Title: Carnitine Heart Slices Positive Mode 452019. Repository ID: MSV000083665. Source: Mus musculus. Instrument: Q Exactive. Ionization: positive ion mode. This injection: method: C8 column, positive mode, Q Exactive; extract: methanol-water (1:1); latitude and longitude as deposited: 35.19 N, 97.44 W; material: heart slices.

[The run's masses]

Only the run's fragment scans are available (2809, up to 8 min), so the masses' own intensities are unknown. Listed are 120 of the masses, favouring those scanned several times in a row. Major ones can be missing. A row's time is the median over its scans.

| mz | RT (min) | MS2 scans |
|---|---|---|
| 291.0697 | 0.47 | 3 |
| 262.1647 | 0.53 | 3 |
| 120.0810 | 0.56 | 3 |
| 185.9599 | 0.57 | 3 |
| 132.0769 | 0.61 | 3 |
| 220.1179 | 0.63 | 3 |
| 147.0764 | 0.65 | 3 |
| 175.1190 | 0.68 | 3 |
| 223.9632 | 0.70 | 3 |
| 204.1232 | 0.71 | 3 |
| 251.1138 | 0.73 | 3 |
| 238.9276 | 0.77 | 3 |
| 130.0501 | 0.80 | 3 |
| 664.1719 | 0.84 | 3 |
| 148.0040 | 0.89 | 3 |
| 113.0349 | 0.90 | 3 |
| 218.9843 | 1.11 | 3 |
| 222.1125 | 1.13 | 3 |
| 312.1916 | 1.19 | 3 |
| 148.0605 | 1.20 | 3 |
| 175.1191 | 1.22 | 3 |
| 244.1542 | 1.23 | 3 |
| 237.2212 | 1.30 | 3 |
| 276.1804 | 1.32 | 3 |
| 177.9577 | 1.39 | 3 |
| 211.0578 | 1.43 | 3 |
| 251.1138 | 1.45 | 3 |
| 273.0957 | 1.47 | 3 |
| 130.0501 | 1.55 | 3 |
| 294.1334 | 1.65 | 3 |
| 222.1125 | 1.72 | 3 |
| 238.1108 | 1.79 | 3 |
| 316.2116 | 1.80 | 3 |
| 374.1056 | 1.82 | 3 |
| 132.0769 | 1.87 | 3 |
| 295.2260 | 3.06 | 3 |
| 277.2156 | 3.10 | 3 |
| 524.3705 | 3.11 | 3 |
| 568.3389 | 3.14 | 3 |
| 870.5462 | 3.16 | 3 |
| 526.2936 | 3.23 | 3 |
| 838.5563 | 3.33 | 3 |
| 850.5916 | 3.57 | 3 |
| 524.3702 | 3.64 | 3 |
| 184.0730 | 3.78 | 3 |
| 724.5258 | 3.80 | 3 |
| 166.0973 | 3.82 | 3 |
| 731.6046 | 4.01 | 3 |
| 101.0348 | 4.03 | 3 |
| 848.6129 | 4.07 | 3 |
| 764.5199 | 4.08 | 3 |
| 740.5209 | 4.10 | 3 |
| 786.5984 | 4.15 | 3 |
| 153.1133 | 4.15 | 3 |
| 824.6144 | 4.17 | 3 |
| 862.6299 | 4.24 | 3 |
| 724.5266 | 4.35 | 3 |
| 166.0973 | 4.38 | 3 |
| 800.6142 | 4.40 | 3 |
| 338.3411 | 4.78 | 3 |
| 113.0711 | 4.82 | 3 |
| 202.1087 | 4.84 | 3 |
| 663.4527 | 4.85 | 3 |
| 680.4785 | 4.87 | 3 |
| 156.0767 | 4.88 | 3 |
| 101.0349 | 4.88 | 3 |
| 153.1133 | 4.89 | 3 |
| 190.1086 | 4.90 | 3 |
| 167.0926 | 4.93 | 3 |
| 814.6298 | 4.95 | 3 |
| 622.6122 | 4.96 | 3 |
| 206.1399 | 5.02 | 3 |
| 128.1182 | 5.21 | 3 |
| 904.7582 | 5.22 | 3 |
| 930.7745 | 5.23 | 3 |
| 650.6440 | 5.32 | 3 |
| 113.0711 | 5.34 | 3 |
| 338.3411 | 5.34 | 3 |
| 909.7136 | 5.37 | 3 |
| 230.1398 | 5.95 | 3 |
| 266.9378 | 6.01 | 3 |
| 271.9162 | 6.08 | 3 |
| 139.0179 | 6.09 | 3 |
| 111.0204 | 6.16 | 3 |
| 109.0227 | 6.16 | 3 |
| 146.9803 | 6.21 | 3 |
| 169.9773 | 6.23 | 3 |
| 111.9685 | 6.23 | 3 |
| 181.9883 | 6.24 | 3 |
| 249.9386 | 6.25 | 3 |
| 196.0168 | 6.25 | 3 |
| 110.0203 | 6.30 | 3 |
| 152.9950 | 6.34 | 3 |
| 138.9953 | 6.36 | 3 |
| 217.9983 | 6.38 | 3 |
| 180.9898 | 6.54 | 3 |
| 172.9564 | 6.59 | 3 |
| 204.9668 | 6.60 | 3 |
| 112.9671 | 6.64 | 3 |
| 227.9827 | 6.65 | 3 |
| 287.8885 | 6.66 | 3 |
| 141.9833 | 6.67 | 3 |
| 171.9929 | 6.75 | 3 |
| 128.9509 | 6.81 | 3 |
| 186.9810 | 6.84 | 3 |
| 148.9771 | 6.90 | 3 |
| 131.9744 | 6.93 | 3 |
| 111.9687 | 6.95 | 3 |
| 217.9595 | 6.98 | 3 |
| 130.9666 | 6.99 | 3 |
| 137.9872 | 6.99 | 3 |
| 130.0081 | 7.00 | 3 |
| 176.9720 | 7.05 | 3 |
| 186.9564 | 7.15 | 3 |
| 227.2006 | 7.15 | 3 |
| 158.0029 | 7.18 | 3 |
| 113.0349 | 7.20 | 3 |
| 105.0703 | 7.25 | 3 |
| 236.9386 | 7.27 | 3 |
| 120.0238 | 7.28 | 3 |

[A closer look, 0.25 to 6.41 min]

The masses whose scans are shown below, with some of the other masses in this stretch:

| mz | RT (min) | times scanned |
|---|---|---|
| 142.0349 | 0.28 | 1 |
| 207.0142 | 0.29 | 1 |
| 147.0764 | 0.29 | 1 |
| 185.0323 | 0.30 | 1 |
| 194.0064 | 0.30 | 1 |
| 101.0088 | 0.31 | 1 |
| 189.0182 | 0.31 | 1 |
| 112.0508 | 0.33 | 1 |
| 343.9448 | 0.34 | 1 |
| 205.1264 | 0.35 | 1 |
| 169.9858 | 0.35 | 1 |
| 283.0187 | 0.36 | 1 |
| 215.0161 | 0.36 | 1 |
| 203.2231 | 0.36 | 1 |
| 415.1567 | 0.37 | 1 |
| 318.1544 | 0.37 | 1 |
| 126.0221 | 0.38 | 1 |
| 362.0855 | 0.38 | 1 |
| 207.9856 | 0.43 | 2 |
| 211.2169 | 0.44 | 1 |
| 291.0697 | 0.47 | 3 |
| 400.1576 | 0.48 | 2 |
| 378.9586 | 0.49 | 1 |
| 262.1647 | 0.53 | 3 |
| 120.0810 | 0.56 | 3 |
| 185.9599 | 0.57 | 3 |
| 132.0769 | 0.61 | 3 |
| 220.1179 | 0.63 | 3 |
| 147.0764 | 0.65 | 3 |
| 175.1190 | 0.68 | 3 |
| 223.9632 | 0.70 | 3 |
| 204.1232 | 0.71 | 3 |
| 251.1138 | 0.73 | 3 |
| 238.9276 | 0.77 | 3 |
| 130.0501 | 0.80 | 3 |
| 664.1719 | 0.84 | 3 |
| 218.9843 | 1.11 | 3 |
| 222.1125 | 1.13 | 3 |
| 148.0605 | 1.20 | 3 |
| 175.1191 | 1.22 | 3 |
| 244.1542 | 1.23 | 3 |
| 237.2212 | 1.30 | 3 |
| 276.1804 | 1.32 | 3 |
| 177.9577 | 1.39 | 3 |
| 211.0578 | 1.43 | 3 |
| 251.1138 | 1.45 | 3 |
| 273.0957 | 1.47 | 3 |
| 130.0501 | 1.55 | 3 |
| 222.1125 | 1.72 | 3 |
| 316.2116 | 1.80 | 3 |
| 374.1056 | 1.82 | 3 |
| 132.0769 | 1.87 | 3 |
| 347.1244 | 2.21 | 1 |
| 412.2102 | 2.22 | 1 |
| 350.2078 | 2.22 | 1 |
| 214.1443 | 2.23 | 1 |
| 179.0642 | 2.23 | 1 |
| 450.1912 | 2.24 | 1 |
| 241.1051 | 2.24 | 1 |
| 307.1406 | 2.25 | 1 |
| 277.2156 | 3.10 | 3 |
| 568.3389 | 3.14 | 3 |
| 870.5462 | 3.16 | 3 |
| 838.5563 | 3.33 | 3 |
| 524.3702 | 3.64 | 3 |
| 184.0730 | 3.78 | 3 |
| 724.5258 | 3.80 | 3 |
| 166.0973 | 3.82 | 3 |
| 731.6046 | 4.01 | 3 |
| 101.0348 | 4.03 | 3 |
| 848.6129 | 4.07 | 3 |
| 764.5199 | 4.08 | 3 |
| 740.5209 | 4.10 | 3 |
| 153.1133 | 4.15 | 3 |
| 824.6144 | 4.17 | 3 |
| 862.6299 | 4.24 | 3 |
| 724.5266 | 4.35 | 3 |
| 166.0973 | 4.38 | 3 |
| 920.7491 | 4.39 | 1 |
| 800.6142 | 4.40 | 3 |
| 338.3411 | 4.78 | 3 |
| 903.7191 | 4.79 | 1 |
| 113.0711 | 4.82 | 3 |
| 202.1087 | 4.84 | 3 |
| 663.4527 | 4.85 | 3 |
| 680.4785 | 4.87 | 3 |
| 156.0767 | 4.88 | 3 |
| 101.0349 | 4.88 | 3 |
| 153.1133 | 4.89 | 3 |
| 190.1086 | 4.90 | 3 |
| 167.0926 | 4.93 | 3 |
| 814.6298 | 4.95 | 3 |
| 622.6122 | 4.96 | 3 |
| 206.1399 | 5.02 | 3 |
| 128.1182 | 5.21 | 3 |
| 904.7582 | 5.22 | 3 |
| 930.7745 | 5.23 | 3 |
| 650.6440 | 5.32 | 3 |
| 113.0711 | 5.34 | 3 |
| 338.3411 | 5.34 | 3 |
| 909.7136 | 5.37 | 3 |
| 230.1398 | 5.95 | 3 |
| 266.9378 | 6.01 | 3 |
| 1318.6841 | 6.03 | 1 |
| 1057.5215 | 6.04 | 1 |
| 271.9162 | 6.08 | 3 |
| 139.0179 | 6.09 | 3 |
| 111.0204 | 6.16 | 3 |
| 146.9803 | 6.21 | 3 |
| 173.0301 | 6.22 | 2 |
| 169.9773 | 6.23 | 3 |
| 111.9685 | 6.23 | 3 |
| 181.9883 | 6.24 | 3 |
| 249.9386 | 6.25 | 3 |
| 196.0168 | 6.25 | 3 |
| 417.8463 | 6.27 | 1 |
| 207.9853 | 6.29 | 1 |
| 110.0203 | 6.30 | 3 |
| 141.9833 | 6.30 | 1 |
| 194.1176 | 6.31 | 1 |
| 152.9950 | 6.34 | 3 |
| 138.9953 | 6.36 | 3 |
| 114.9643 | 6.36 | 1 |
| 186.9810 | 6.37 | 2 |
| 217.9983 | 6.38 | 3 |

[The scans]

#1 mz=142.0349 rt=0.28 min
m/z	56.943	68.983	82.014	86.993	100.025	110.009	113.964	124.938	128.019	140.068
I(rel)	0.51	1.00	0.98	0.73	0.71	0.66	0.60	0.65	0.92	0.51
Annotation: Likely inorganic or metal-containing ion. A better scan would help confirm this.

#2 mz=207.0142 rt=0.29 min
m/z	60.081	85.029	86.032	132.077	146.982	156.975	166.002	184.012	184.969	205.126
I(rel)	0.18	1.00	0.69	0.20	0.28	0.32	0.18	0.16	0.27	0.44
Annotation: Unassigned.

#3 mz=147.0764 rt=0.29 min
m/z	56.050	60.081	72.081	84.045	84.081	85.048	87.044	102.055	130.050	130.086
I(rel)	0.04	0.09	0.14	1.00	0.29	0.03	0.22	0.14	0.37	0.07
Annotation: C5H10N2O3, seen as [M+H]+; assigned to Glutamine, NC(=O)CCC(N)C(=O)O. Class: Carboxylic acids and derivatives.
Structure candidates for C5H10N2O3 [M+H]+, most likely first:
Glutamine, NC(=O)CCC(N)C(=O)O (0.90)
other (0.10)
Annotated peaks:
m/z 60.081 C3H10N+ loss of C2HNO3
m/z 72.081 C4H10N+ loss of CHNO3
m/z 84.045 C4H6NO+ loss of CH5NO2
m/z 87.044 C4H7O2+ loss of CH4N2O
m/z 102.055 C4H8NO2+ loss of CH3NO
m/z 130.050 C5H8NO3+ loss of NH3

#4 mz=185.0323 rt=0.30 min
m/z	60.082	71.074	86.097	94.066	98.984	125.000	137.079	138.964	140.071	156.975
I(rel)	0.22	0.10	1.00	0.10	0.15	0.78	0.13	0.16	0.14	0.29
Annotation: Appears at about the same time as scan 3, and together they fit one molecule, C5H10N2O3, as [M+H]+ there and [M+K]+ here. Going by this scan only: Unknown.

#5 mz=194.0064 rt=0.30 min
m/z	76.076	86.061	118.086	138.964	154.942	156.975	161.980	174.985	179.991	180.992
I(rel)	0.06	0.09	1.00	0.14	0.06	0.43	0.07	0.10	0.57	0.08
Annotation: Unknown.

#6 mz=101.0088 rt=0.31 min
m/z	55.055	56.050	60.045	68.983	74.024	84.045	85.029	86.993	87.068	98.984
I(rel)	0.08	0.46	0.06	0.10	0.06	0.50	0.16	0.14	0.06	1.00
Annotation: Neutral losses: CH4O to 68.983.

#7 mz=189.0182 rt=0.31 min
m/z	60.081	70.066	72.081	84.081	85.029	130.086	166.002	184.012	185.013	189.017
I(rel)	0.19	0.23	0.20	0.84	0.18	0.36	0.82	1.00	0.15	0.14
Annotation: Fragments with one fitting formula: 85.029 C4H5O2+.

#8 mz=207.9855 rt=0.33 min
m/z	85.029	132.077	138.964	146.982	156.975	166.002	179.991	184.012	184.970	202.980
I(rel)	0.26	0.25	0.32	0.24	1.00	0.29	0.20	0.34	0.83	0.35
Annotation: Neutral losses: CO to 179.991.

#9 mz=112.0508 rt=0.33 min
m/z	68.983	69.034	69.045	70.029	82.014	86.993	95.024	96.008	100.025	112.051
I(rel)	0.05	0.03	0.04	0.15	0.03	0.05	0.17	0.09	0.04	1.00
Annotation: Best ion formula, uncertain: C4H6N3O+.

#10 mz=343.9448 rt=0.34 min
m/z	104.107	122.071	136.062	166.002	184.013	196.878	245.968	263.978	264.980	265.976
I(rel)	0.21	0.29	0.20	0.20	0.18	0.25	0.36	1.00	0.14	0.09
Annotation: Fragments with one fitting formula: 122.071 C6H8N3+, 104.107 C5H14NO+.

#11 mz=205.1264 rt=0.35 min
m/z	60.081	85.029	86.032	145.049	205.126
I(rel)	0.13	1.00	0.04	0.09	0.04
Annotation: Composition C9H18NO4+; not identified further. Class: Carboxylic acids and derivatives. What was isolated is the M+1 isotope of that ion.

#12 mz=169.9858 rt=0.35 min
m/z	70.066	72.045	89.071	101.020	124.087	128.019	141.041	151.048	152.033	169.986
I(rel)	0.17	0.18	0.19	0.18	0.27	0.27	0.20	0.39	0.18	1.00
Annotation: Not annotated.

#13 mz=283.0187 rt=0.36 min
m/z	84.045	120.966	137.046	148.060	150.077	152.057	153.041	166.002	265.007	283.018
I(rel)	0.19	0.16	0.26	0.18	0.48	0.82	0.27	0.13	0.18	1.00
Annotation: C6H13NaO9P+; most likely C6H13O9P as [M+Na]+. No structure assigned.

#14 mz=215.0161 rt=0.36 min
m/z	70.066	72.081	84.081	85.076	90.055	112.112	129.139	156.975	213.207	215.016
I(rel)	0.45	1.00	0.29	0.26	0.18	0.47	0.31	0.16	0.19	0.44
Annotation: Unknown.

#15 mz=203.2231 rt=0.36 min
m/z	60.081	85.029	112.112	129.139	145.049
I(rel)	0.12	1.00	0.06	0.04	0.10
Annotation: Composition C10H27N4+; not identified further. Much of the strong signal is not assigned to this ion.

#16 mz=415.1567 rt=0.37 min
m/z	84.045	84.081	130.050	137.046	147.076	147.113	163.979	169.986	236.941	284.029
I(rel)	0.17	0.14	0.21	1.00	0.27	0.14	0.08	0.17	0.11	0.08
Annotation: Fragments with one fitting formula: 147.113 C6H15N2O2+, 147.076 C5H11N2O3+, 130.050 C5H8NO3+, 84.081 C5H10N+, 84.045 C4H6NO+. Formula candidates: C15H23N6O8+, score 0.16.

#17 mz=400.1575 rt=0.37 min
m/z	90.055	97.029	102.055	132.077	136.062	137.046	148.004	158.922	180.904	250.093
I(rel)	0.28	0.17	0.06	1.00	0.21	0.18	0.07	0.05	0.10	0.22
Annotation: Fragments with one fitting formula: 102.055 C4H8NO2+, 97.029 C5H5O2+, 90.055 C3H8NO2+.

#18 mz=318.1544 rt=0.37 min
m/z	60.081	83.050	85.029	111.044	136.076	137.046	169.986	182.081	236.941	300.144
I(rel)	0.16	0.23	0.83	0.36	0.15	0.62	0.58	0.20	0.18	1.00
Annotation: Tentatively the lipid CAR 7:2;O3 (C14H23NO7, [M+H]+).
Annotated peaks:
m/z 60.081 C3H10N+
m/z 83.050 C5H7O+
m/z 85.029 C4H5O2+
m/z 111.044 C6H7O2+
m/z 136.076 C8H10NO+
m/z 137.046 C4H9O5+
m/z 182.081 C9H12NO3+
m/z 300.144 C14H22NO6+ loss of H2O

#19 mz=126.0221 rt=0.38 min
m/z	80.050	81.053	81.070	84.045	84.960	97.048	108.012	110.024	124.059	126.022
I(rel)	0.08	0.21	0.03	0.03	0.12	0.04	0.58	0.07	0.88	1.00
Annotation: Composition C2H8NO3S+; not identified further.

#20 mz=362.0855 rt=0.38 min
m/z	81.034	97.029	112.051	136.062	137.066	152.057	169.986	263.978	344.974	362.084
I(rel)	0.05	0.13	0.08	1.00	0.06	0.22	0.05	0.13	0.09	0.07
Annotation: C11H17N5O7P+; most likely C11H16N5O7P as [M+H]+. No structure assigned.
Annotated peaks:
m/z 81.034 C5H5O+
m/z 97.029 C5H5O2+
m/z 112.051 C4H6N3O+
m/z 169.986 C2H5NO6P+
m/z 362.084 C11H17N5O7P+ (precursor)

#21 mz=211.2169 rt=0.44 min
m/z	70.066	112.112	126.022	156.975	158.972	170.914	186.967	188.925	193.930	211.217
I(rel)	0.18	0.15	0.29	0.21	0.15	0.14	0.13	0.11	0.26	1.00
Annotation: Fragments with one fitting formula: 112.112 C7H14N+, 70.066 C4H8N+.

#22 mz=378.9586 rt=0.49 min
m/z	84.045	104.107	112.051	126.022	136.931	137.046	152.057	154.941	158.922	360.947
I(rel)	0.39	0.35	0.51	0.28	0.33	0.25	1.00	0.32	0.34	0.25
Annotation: Fragments with one fitting formula: 112.051 C4H6N3O+, 104.107 C5H14NO+, 84.045 C4H6NO+.

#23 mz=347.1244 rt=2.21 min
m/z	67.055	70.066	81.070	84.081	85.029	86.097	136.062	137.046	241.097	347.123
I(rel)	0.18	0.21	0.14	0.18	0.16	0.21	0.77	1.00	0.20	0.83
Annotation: Fragments with one fitting formula: 86.097 C5H12N+, 85.029 C4H5O2+, 84.081 C5H10N+, 81.070 C6H9+, 70.066 C4H8N+, 67.055 C5H7+.

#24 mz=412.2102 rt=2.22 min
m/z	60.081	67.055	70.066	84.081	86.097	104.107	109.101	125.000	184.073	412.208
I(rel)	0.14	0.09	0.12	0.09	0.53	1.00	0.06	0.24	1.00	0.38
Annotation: Tentatively the lipid LPC 9:1;O (C17H34NO8P, [M+H]+).
Annotated peaks:
m/z 60.081 C3H10N+
m/z 67.055 C5H7+
m/z 70.066 C4H8N+
m/z 84.081 C5H10N+
m/z 86.097 C5H12N+
m/z 104.107 C5H14NO+
m/z 109.101 C8H13+
m/z 125.000 C2H6O4P+
m/z 184.073 C5H15NO4P+
m/z 412.208 C17H35NO8P+ (precursor)

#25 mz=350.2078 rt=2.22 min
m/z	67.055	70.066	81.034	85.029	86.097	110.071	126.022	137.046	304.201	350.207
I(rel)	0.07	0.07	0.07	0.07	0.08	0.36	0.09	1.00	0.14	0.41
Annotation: Fragments with one fitting formula: 110.071 C5H8N3+, 86.097 C5H12N+, 85.029 C4H5O2+, 81.034 C5H5O+, 70.066 C4H8N+, 67.055 C5H7+.

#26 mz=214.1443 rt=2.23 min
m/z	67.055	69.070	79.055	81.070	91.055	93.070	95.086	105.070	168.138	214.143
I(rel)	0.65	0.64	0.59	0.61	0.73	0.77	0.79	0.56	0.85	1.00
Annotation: Best ion formula, uncertain: C11H20NO3+.
Annotated peaks:
m/z 67.055 C5H7+
m/z 69.070 C5H9+
m/z 79.055 C6H7+
m/z 81.070 C6H9+
m/z 91.055 C7H7+
m/z 93.070 C7H9+
m/z 95.086 C7H11+
m/z 105.070 C8H9+
m/z 168.138 C10H18NO+ loss of CH2O2
m/z 214.143 C11H20NO3+ (precursor)

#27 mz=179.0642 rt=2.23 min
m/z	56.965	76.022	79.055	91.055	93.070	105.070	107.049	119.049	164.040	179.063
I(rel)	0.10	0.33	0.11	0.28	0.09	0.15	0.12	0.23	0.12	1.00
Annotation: Best ion formula, uncertain: C9H11N2S+. This spectrum alone may not be enough to confirm it.
Structure candidates for C9H10N2S [M+H]+, most likely first:
N,N-dimethyl-1,3-benzothiazol-2-amine, CN(C)c1nc2ccccc2s1 (0.19)
other (0.81)
Annotated peaks:
m/z 76.022 C2H6NS+
m/z 79.055 C6H7+
m/z 91.055 C7H7+ loss of C2H4N2S
m/z 93.070 C7H9+ loss of C2H2N2S
m/z 105.070 C8H9+ loss of CH2N2S
m/z 164.040 C8H8N2S+•
m/z 179.063 C9H11N2S+ (precursor)

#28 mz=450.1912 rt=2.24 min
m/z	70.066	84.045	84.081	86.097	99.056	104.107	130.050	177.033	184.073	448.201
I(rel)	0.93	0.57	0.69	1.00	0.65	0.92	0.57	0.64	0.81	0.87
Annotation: Fragments with one fitting formula: 130.050 C5H8NO3+, 104.107 C5H14NO+, 99.056 C4H7N2O+, 86.097 C5H12N+, 84.081 C5H10N+, 84.045 C4H6NO+, 70.066 C4H8N+.

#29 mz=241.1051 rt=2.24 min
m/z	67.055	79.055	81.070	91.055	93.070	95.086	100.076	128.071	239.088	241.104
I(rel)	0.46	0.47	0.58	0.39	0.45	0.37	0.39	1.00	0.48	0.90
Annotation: Fragments with one fitting formula: 100.076 C5H10NO+, 95.086 C7H11+, 91.055 C7H7+, 81.070 C6H9+, 79.055 C6H7+, 67.055 C5H7+.

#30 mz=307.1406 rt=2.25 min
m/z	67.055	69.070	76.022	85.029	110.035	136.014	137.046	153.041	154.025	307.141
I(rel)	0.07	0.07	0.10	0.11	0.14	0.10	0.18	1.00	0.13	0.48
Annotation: Fragments with one fitting formula: 110.035 C4H4N3O+, 85.029 C4H5O2+, 69.070 C5H9+, 67.055 C5H7+.

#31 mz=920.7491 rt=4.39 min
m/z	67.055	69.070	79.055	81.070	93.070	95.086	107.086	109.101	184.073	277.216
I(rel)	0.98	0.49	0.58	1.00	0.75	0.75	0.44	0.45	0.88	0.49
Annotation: Fragments with one fitting formula: 109.101 C8H13+, 107.086 C8H11+, 95.086 C7H11+, 93.070 C7H9+, 81.070 C6H9+, 79.055 C6H7+, 69.070 C5H9+, 67.055 C5H7+.

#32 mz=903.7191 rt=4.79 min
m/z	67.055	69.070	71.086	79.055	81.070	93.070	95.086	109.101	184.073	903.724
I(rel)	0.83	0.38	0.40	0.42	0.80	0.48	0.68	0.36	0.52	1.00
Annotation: Fragments with one fitting formula: 109.101 C8H13+, 95.086 C7H11+, 93.070 C7H9+, 81.070 C6H9+, 79.055 C6H7+, 71.086 C5H11+, 69.070 C5H9+, 67.055 C5H7+.

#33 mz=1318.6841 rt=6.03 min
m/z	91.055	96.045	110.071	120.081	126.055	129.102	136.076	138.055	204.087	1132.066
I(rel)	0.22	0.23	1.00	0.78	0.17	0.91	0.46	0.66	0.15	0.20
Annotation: Fragments with one fitting formula: 120.081 C8H10N+, 110.071 C5H8N3+, 96.045 C5H6NO+, 91.055 C7H7+.

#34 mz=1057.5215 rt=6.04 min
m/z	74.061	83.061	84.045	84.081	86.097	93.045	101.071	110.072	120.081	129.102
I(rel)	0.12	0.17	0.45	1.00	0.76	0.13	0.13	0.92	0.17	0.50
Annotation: Fragments with one fitting formula: 120.081 C8H10N+, 110.072 C5H8N3+, 101.071 C4H9N2O+, 93.045 C5H5N2+, 86.097 C5H12N+, 84.081 C5H10N+, 84.045 C4H6NO+, 83.061 C4H7N2+, 74.061 C3H8NO+.

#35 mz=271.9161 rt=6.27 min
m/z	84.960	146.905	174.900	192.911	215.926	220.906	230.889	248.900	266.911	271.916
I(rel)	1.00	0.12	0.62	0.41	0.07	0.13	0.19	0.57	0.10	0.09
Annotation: Likely inorganic or metal-containing ion.

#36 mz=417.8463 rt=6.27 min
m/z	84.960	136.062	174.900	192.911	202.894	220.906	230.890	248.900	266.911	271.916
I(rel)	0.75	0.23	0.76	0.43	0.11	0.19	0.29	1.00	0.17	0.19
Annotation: Likely inorganic or metal-containing ion.

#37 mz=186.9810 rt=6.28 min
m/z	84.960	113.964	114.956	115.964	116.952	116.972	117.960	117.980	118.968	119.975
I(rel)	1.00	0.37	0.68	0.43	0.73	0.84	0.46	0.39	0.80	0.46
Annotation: Likely inorganic or metal-containing ion.

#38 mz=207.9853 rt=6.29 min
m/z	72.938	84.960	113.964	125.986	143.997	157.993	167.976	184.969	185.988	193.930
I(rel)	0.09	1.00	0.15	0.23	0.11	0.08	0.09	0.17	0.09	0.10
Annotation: Likely inorganic or metal-containing ion.

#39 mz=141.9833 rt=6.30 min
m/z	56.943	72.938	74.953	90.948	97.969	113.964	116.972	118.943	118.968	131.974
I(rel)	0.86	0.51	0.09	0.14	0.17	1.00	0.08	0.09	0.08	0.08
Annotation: Likely inorganic or metal-containing ion.

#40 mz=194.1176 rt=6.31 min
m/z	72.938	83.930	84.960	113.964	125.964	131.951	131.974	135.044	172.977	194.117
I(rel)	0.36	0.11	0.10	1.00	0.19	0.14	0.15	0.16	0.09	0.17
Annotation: Best ion formula, uncertain: C11H16NO2+. Much of the strong signal is not assigned to this ion.

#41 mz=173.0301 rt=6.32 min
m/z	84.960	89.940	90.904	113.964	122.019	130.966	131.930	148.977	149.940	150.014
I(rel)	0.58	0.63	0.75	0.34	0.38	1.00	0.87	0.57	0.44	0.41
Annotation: Likely inorganic or metal-containing ion.

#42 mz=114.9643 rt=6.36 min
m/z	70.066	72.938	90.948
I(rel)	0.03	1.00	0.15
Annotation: Likely inorganic or metal-containing ion.

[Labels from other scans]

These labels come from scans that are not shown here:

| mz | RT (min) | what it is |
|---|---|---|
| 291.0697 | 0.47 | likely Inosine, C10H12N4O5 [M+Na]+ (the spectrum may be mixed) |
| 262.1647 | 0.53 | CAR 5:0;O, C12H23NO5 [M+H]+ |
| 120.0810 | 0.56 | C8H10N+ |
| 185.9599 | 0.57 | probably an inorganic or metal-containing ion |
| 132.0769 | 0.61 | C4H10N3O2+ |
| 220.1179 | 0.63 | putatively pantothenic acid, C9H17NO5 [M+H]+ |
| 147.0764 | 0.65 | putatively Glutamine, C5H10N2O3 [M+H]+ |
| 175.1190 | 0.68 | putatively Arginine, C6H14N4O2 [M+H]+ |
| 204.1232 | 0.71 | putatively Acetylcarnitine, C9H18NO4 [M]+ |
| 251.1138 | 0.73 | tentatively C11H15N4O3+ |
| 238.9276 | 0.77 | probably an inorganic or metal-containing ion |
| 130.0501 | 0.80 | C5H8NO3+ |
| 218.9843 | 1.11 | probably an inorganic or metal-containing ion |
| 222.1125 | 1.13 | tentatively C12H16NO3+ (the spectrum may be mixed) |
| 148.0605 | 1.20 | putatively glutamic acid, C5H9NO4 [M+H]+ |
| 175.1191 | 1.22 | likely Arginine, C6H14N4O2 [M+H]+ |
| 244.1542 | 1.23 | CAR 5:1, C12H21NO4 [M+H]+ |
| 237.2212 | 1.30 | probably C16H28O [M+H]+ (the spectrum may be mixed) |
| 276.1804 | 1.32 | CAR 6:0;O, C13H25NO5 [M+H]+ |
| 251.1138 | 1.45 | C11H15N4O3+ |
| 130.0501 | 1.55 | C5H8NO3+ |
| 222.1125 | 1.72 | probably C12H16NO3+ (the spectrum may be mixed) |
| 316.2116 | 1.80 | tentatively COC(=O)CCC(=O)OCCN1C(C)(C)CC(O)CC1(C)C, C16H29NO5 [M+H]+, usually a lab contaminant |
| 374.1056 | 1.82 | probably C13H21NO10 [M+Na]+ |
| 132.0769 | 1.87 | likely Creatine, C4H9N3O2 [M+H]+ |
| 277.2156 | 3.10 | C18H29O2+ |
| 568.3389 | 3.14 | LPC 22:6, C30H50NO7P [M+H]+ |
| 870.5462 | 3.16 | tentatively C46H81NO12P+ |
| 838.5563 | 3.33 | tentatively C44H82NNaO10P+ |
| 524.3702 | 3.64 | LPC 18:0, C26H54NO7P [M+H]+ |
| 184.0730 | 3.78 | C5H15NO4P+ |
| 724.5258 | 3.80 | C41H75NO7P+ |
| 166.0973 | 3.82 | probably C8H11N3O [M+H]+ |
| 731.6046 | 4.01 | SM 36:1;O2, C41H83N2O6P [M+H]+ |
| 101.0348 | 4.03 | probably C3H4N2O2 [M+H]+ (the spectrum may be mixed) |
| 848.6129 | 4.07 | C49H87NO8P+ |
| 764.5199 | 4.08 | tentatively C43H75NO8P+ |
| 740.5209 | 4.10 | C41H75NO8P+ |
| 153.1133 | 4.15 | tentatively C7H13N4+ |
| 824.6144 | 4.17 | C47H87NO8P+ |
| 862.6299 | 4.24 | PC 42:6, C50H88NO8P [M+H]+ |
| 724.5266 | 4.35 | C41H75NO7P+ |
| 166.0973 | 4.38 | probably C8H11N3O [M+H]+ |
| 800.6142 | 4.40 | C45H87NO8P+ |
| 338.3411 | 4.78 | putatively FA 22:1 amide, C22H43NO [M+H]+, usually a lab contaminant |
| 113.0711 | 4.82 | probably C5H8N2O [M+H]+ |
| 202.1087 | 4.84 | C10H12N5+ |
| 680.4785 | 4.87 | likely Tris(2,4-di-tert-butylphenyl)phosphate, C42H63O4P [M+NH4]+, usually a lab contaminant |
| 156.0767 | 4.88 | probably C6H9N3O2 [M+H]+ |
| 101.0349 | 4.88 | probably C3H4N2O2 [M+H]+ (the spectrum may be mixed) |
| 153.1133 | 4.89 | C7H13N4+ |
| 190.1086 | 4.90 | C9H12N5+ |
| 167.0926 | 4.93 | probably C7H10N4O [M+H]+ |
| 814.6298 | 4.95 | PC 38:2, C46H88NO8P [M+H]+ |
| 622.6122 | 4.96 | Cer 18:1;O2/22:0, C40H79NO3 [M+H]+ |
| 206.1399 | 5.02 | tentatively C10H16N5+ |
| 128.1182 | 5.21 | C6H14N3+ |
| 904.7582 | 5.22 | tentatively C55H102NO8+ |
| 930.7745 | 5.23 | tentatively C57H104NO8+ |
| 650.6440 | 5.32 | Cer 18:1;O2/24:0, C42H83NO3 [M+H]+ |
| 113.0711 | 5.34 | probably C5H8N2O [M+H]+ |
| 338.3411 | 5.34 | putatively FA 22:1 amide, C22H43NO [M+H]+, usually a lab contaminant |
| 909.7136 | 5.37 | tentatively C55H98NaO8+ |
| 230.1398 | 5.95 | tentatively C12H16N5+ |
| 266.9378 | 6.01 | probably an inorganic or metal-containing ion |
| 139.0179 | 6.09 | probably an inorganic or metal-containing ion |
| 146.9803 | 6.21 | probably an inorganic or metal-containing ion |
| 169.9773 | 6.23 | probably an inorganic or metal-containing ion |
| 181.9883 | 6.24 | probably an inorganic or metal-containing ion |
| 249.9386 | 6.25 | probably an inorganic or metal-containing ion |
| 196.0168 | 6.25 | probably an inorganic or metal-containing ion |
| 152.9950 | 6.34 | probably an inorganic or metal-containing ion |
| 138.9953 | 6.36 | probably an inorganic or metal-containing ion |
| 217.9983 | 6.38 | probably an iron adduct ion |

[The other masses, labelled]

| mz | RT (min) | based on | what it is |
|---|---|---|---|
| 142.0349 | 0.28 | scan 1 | probably an inorganic or metal-containing ion |
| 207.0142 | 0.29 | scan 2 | unassigned |
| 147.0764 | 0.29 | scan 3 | Glutamine, C5H10N2O3 [M+H]+ |
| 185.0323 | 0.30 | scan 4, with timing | probably [M+K]+ of the molecule that gives 147.0764 (Glutamine) |
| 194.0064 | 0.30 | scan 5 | unassigned |
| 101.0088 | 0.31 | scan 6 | unassigned |
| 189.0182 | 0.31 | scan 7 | unassigned |
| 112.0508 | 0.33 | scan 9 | tentatively C4H6N3O+ |
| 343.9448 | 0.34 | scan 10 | unassigned |
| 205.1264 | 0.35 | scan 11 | perhaps an isotope peak of C9H18NO4+ |
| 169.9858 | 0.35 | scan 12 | unassigned |
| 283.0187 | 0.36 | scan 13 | probably C6H13O9P [M+Na]+ |
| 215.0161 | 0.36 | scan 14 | unassigned |
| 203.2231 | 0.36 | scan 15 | probably C10H27N4+ (the spectrum may be mixed) |
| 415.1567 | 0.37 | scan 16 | unassigned |
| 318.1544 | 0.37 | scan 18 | tentatively CAR 7:2;O3, C14H23NO7 [M+H]+ |
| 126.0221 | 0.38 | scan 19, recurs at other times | probably C2H8NO3S+ (perhaps background, or a peak's tail) |
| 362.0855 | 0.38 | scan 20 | probably C11H16N5O7P [M+H]+ |
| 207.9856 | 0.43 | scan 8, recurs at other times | unassigned (perhaps background, or a peak's tail) |
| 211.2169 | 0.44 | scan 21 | unassigned |
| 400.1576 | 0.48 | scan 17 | unassigned |
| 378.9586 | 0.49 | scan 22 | unassigned |
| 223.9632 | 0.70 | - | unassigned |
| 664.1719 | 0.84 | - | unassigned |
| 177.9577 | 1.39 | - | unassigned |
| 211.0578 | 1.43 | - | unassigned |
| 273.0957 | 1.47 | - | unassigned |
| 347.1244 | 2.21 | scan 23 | unassigned |
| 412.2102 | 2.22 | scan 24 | tentatively LPC 9:1;O, C17H34NO8P [M+H]+ |
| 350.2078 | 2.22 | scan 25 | unassigned |
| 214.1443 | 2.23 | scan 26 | tentatively C11H20NO3+ |
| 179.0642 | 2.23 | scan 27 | tentatively C9H11N2S+ |
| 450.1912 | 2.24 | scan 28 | unassigned |
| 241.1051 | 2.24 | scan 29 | unassigned |
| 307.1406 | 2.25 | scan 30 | unassigned |
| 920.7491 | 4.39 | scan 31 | unassigned |
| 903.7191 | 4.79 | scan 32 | unassigned |
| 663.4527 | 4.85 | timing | probably [M+H]+ of the molecule that gives 680.4785 (likely Tris(2,4-di-tert-butylphenyl)phosphate), usually a lab contaminant |
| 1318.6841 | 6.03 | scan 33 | unassigned |
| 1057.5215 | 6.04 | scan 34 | unassigned |
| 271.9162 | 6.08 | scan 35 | probably an inorganic or metal-containing ion |
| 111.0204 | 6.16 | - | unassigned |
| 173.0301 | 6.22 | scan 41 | probably an inorganic or metal-containing ion |
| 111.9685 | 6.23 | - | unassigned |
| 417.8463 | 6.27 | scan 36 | probably an inorganic or metal-containing ion |
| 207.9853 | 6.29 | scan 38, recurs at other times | probably an inorganic or metal-containing ion (perhaps background, or a peak's tail) |
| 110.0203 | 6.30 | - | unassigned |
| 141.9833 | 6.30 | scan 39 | probably an inorganic or metal-containing ion |
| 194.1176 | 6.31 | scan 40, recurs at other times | tentatively C11H16NO2+ (the spectrum may be mixed) (perhaps background, or a peak's tail) |
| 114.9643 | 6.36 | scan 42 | probably an inorganic or metal-containing ion |
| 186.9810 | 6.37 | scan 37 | probably an inorganic or metal-containing ion |

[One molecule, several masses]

- At 0.29 min, 2 masses probably come from one molecule, Glutamine (C5H10N2O3): 147.0764 [M+H]+ and 185.0323 [M+K]+.
- At 4.87 min, 2 masses probably come from one molecule, likely Tris(2,4-di-tert-butylphenyl)phosphate (C42H63O4P), usually a lab contaminant: 680.4785 [M+NH4]+ and 663.4527 [M+H]+.